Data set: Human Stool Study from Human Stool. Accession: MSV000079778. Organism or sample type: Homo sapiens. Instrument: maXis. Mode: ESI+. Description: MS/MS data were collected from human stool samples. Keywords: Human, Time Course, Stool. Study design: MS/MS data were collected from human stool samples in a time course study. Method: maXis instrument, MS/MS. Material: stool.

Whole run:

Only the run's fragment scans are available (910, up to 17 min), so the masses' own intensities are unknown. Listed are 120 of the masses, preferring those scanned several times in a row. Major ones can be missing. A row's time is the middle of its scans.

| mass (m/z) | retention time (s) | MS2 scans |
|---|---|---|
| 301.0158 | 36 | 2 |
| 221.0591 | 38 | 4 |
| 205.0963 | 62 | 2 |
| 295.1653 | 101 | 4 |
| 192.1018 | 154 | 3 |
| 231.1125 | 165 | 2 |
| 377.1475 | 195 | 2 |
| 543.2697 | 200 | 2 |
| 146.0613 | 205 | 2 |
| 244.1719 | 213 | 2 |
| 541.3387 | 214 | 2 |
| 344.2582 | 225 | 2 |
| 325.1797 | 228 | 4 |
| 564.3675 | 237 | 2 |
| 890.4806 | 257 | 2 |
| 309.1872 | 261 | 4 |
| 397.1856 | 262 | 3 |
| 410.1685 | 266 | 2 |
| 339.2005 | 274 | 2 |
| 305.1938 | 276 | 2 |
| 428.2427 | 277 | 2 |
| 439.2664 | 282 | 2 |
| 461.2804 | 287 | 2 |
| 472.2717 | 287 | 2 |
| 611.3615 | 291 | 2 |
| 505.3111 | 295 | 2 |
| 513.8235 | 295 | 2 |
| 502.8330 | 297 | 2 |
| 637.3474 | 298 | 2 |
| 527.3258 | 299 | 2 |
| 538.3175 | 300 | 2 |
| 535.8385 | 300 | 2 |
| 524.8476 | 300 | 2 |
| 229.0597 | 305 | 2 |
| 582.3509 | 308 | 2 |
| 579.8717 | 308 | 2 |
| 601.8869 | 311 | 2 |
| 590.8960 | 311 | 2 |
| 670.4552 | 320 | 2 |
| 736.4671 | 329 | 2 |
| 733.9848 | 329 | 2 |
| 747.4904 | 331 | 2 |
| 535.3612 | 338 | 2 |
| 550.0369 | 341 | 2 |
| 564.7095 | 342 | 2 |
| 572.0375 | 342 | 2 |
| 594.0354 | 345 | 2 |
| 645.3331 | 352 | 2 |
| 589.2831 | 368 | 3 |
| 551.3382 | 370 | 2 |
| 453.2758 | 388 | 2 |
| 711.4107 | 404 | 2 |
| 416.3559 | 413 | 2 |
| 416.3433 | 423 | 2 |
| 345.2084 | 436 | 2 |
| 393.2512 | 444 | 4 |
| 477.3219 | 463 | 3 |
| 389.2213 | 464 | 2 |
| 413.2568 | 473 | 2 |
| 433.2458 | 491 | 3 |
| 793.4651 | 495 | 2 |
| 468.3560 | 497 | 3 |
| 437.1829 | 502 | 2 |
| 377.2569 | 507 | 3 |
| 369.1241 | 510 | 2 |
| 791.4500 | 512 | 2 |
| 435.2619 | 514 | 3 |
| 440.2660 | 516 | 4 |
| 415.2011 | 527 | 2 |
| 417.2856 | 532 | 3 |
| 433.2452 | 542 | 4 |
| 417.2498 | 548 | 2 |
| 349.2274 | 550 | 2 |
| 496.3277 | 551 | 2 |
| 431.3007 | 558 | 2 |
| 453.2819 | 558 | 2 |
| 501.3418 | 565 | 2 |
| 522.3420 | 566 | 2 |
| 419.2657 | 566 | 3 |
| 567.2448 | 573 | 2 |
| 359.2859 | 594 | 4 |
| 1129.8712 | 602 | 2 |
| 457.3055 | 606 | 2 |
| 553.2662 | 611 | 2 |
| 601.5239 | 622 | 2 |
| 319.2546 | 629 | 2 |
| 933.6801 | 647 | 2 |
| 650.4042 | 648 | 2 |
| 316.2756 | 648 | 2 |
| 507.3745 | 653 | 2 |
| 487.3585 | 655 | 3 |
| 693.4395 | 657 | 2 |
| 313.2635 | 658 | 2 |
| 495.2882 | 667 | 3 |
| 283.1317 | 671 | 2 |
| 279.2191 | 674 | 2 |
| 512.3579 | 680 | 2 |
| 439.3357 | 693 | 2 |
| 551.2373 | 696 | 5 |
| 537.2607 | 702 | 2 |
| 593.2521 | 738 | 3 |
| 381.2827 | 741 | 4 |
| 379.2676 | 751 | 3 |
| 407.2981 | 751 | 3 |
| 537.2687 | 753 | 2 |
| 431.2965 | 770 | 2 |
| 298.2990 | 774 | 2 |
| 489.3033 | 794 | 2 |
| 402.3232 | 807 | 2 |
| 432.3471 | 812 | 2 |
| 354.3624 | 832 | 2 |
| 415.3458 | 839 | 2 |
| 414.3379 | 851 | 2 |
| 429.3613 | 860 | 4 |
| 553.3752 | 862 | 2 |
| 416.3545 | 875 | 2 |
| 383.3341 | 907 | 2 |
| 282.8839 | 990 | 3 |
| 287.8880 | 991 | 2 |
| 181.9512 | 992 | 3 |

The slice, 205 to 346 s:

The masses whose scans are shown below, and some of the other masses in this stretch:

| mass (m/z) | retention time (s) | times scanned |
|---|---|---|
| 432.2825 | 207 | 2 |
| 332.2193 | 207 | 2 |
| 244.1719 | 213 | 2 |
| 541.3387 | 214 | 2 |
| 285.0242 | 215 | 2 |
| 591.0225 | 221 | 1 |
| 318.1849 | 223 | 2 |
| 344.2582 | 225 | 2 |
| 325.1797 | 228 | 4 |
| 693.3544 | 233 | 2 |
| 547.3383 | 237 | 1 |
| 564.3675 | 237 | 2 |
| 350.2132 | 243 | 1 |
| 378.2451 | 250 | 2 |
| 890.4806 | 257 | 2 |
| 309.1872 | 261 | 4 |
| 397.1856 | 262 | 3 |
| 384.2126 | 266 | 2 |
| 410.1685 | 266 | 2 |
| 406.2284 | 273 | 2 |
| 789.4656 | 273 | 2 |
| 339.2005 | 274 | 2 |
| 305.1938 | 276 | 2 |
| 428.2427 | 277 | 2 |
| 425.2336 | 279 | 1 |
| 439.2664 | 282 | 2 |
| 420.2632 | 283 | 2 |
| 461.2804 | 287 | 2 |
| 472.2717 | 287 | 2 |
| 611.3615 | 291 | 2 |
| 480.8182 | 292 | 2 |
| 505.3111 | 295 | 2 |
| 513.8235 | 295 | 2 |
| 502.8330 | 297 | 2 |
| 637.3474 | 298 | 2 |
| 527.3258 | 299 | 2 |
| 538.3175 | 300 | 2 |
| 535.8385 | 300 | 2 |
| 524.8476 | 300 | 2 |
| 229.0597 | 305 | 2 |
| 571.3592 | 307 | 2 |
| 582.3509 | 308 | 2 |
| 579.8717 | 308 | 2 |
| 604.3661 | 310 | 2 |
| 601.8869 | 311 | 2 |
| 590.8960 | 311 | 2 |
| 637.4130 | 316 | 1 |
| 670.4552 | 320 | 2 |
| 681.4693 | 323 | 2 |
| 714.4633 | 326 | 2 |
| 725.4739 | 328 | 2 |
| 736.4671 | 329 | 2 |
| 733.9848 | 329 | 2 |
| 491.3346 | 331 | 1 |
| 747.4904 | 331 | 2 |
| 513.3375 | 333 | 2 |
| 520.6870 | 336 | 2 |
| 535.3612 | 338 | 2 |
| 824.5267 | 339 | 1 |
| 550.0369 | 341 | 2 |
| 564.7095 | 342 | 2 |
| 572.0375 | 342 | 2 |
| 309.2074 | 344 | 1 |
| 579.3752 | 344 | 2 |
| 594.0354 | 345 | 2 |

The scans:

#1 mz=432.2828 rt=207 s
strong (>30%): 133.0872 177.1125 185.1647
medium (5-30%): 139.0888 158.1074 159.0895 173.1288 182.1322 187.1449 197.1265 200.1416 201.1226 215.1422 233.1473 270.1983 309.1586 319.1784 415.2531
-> Composition C18H42NO10+; not identified further. A better scan would help confirm this. Some main peaks are unassigned, so the spectrum may be mixed.

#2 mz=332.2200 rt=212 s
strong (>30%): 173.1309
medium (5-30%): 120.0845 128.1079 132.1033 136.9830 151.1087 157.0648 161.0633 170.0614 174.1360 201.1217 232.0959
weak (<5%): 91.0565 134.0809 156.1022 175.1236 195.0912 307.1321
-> Ion formula probably C15H30N3O5+. A better scan would help confirm this.
Possible structures for C15H29N3O5 [M+H]+ (probability): Ser-Ile-Ile, CCC(C)C(NC(=O)C(NC(=O)C(N)CO)C(C)CC)C(=O)O 0.11 | Ser-Leu-Leu, CC(C)CC(NC(=O)C(CC(C)C)NC(=O)C(N)CO)C(=O)O 0.09 | Thr-Val-Leu, CC(C)CC(NC(=O)C(NC(=O)C(N)C(C)O)C(C)C)C(=O)O 0.07 | Ser-Ile-Leu, CCC(C)C(NC(=O)C(N)CO)C(=O)NC(CC(C)C)C(=O)O 0.06 | Ser-Leu-Ile, CCC(C)C(NC(=O)C(CC(C)C)NC(=O)C(N)CO)C(=O)O 0.05 | none of these 0.62
Peak assignments: m/z 128.1079 C7H14NO+ | m/z 132.1033 C6H14NO2+ | m/z 134.0809 C5H12NO3+ | m/z 151.1087 C5H15N2O3+ | m/z 157.0648 C11H9O+ | m/z 170.0614 C11H8NO+ | m/z 173.1309 C13H17+ | m/z 175.1236 C11H15N2+ | m/z 201.1217 C9H17N2O3+

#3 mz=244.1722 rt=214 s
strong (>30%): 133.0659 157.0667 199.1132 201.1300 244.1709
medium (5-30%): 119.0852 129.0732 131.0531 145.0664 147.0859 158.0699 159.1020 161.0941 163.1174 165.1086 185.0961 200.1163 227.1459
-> Composition C16H22NO+; not identified further. A better scan would help confirm this.
Peak assignments: m/z 119.0852 C9H11+ | m/z 133.0659 C9H9O+ | m/z 145.0664 C10H9O+ loss of C6H13N | m/z 157.0667 C11H9O+ loss of C5H13N | m/z 185.0961 C13H13O+ loss of C3H9N | m/z 199.1132 C14H15O+ loss of C2H7N | m/z 244.1709 C16H22NO+ precursor

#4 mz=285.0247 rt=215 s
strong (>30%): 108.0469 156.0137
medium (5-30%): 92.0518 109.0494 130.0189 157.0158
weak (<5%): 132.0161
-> Likely Sulfachloropyridazine, Nc1ccc(S(=O)(=O)Nc2ccc(Cl)nn2)cc1 (C10H9ClN4O2S, [M+H]+).

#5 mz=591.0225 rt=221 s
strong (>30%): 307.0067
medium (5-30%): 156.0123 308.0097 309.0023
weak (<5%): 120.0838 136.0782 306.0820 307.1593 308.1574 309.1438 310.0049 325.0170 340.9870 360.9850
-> Ion formula probably C20H18Cl2N8NaO4S2+. A better scan would help confirm this.

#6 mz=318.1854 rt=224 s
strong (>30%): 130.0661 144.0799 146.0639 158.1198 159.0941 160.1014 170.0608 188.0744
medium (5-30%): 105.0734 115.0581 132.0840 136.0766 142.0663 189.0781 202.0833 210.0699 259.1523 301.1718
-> Ranked ion formulas (unconfirmed): C14H28N3O3S+ 0.12.

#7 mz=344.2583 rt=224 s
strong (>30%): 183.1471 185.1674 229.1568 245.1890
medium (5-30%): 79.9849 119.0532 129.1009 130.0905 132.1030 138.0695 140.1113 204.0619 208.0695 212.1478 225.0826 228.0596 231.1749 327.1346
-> Composition C17H34N3O4+; not identified further. A better scan would help confirm this. Some main peaks are unassigned, so the spectrum may be mixed.

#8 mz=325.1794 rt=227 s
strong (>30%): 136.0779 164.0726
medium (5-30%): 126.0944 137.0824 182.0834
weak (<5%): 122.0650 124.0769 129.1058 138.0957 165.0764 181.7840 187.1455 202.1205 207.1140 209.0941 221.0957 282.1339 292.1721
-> Ranked ion formulas (unconfirmed): C13H29N2O5S+ 0.10.

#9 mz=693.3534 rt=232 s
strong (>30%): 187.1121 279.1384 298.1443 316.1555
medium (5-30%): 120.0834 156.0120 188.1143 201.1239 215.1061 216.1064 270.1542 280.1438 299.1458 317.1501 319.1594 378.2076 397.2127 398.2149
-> C32H49N6O11+; most likely C32H48N6O11 as [M+H]+. No structure assigned. A better scan would help confirm this.
Possible structures for C32H48N6O11 [M+H]+ (probability): CC(C)C(NC(=O)C(N)CC(=O)O)C(=O)NC(C(=O)NC(C(=O)N1CCCC1C(=O)NC(Cc1ccc(O)cc1)C(=O)O)C(C)C)C(C)O (in silico) 0.14 | none of these 0.86
Peak assignments: m/z 156.0120 C2H6NO7+ | m/z 187.1121 C13H15O+ | m/z 201.1239 C9H17N2O3+ | m/z 298.1443 C18H20NO3+ | m/z 378.2076 C24H28NO3+

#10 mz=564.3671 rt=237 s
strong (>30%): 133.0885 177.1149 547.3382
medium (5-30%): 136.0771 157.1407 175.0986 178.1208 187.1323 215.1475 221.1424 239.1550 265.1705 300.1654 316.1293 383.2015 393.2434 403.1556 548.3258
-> Neutral losses: NH3 to 547.3382. Ranked ion formulas (unconfirmed): C27H54N3O7S+ 0.08.

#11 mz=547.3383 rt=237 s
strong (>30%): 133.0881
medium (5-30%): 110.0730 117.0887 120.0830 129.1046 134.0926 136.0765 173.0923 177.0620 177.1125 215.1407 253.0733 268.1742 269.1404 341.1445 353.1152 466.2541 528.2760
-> Ion formula probably C24H51O13+. A better scan would help confirm this. Some main peaks are unassigned, so the spectrum may be mixed.

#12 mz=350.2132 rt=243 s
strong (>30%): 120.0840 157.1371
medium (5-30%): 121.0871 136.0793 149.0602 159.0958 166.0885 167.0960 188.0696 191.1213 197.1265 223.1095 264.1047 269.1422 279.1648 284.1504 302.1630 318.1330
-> Ion formula probably C20H32NO2S+. A better scan would help confirm this. Some main peaks are unassigned, so the spectrum may be mixed.

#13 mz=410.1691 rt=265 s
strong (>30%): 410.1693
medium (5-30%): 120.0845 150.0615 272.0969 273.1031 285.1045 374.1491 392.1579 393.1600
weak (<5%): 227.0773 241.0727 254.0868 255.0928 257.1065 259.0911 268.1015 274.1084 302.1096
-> Neutral losses: H2O to 392.1579, 2 H2O to 374.1491.

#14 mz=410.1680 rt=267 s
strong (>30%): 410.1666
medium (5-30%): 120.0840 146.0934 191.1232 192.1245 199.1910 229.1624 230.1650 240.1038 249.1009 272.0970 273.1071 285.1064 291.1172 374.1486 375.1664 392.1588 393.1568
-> Ion formula probably C20H25N3NaO5+. Another ion of the same compound would help confirm this.
Peak assignments: m/z 192.1245 C8H18NO4+ | m/z 240.1038 C15H14NO2+ | m/z 273.1071 C14H18NaO4+ | m/z 285.1064 C15H18NaO4+ | m/z 291.1172 C14H20NaO5+ | m/z 392.1588 C20H23N3NaO4+ loss of H2O | m/z 410.1666 C20H25N3NaO5+ precursor

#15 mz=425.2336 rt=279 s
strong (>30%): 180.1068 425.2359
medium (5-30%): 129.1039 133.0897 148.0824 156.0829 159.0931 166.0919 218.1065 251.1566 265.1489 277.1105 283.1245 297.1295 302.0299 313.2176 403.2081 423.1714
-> Small ions: 129.1039 C6H13N2O+.

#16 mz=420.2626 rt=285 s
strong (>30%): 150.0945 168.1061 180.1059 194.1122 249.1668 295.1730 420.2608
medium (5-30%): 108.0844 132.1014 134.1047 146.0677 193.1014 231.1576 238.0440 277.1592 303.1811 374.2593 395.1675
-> Neutral losses: CH2O2 to 374.2593.

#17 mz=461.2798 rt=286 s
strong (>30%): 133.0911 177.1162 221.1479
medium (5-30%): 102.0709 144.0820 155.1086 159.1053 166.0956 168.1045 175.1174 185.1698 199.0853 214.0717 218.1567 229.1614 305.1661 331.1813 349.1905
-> Small ions: 155.1086 C9H15O2+.

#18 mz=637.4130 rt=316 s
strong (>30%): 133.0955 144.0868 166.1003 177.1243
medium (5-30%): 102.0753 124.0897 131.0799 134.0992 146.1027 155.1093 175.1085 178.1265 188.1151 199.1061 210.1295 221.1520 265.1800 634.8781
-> Small ions: 133.0955 C5H13N2O2+, 131.0799 C5H11N2O2+.

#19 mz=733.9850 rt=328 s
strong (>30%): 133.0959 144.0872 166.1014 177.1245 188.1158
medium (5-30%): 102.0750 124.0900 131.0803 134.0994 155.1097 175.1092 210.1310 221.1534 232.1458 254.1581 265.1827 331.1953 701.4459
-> Small ions: 133.0959 C5H13N2O2+, 131.0803 C5H11N2O2+.

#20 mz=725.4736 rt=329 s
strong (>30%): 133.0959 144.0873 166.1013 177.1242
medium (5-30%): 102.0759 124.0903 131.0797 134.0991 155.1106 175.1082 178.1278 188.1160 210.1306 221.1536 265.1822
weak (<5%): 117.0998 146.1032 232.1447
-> Small ions: 133.0959 C5H13N2O2+, 131.0797 C5H11N2O2+.

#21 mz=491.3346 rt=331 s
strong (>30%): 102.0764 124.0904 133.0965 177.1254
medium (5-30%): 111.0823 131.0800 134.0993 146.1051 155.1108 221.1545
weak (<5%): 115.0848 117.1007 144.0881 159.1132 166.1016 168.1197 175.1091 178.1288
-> Small ions: 131.0800 C5H11N2O2+, 111.0823 C7H11O+.

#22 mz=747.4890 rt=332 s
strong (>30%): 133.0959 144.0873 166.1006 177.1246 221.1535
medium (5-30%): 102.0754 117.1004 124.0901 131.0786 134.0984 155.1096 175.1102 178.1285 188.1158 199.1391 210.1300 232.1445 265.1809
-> Small ions: 133.0959 C5H13N2O2+, 117.1004 C5H13N2O+.

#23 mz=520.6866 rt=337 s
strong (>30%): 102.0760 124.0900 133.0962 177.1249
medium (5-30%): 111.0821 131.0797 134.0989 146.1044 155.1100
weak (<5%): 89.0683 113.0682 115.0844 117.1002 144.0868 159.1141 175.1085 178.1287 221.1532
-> Small ions: 131.0797 C5H11N2O2+, 111.0821 C7H11O+.

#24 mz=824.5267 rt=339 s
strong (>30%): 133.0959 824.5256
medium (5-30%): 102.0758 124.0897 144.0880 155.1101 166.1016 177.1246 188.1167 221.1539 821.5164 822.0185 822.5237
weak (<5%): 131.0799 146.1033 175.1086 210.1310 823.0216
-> Small ions: 133.0959 C5H13N2O2+, 131.0799 C5H11N2O2+.

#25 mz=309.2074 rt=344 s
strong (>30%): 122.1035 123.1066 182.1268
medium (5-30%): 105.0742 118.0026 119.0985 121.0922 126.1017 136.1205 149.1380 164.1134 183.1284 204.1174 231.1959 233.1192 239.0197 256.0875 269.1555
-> Small ions: 149.1380 C5H17N4O+.

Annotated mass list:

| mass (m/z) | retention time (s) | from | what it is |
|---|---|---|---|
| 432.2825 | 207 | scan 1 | probably C18H42NO10+ (the spectrum may be mixed), in a PEG-type series, so probably a contaminant |
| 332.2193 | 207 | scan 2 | tentatively C15H30N3O5+ |
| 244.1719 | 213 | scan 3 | probably C16H22NO+ |
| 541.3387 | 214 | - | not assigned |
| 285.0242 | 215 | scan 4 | likely Sulfachloropyridazine, C10H9ClN4O2S [M+H]+, often an added standard |
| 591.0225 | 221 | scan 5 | tentatively C20H18Cl2N8NaO4S2+ |
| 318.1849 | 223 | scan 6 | not assigned |
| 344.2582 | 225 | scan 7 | probably C17H34N3O4+ (the spectrum may be mixed) |
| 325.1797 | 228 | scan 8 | not assigned |
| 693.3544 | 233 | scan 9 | probably C32H48N6O11 [M+H]+ |
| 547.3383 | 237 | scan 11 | tentatively C24H51O13+ (the spectrum may be mixed) |
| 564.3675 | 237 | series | probably a PEG-type polymer or detergent, in a series with steps of C2H4O |
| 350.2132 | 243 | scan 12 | tentatively C20H32NO2S+ (the spectrum may be mixed) |
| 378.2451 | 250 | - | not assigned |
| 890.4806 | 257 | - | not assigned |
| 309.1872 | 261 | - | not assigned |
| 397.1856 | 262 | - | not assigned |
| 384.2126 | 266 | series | probably a PEG-type polymer or detergent, in a series with steps of C2H4O |
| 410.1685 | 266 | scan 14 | tentatively C20H25N3NaO5+ |
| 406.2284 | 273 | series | probably a PEG-type polymer or detergent, in a series with steps of C2H4O |
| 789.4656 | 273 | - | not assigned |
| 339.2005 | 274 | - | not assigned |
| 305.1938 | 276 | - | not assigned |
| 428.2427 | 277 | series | probably a PEG-type polymer or detergent, in a series with steps of C2H4O |
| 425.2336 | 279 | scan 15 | not assigned |
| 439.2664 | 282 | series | probably a PEG-type polymer or detergent, in a series with steps of C2H4O |
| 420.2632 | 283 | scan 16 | not assigned |
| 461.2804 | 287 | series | probably a PEG-type polymer or detergent, in a series with steps of C2H4O |
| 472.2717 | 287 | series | probably a PEG-type polymer or detergent, in a series with steps of C2H4O |
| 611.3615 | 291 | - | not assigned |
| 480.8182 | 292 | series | probably a PEG-type polymer or detergent, in a series with steps of C2H4O |
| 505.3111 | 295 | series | probably a PEG-type polymer or detergent, in a series with steps of C2H4O |
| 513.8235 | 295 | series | probably a PEG-type polymer or detergent, in a series with steps of C2H4O |
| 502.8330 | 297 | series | probably a PEG-type polymer or detergent, in a series with steps of C2H4O |
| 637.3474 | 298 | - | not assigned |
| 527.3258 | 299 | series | probably a PEG-type polymer or detergent, in a series with steps of C2H4O |
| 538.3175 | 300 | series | probably a PEG-type polymer or detergent, in a series with steps of C2H4O |
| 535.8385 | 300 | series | probably a PEG-type polymer or detergent, in a series with steps of C2H4O |
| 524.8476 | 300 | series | probably a PEG-type polymer or detergent, in a series with steps of C2H4O |
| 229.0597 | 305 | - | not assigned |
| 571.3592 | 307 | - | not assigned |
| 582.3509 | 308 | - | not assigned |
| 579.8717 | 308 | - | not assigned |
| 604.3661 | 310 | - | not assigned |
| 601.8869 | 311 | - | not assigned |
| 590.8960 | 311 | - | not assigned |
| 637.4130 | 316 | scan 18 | not assigned |
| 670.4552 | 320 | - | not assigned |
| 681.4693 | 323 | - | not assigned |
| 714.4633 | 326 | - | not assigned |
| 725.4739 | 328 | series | probably a PEG-type polymer or detergent, in a series with steps of C2H4O |
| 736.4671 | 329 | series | probably a PEG-type polymer or detergent, in a series with steps of C2H4O |
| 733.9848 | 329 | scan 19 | not assigned |
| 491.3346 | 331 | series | probably a PEG-type polymer or detergent, in a series with steps of C2H4O |
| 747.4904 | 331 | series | probably a PEG-type polymer or detergent, in a series with steps of C2H4O |
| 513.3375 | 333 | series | probably a PEG-type polymer or detergent, in a series with steps of C2H4O |
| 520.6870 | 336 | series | probably a PEG-type polymer or detergent, in a series with steps of C2H4O |
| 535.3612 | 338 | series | probably a PEG-type polymer or detergent, in a series with steps of C2H4O |
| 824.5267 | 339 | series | probably a PEG-type polymer or detergent, in a series with steps of C2H4O |
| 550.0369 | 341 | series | probably a PEG-type polymer or detergent, in a series with steps of C2H4O |
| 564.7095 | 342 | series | probably a PEG-type polymer or detergent, in a series with steps of C2H4O |
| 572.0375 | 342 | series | probably a PEG-type polymer or detergent, in a series with steps of C2H4O |
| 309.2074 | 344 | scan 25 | not assigned |
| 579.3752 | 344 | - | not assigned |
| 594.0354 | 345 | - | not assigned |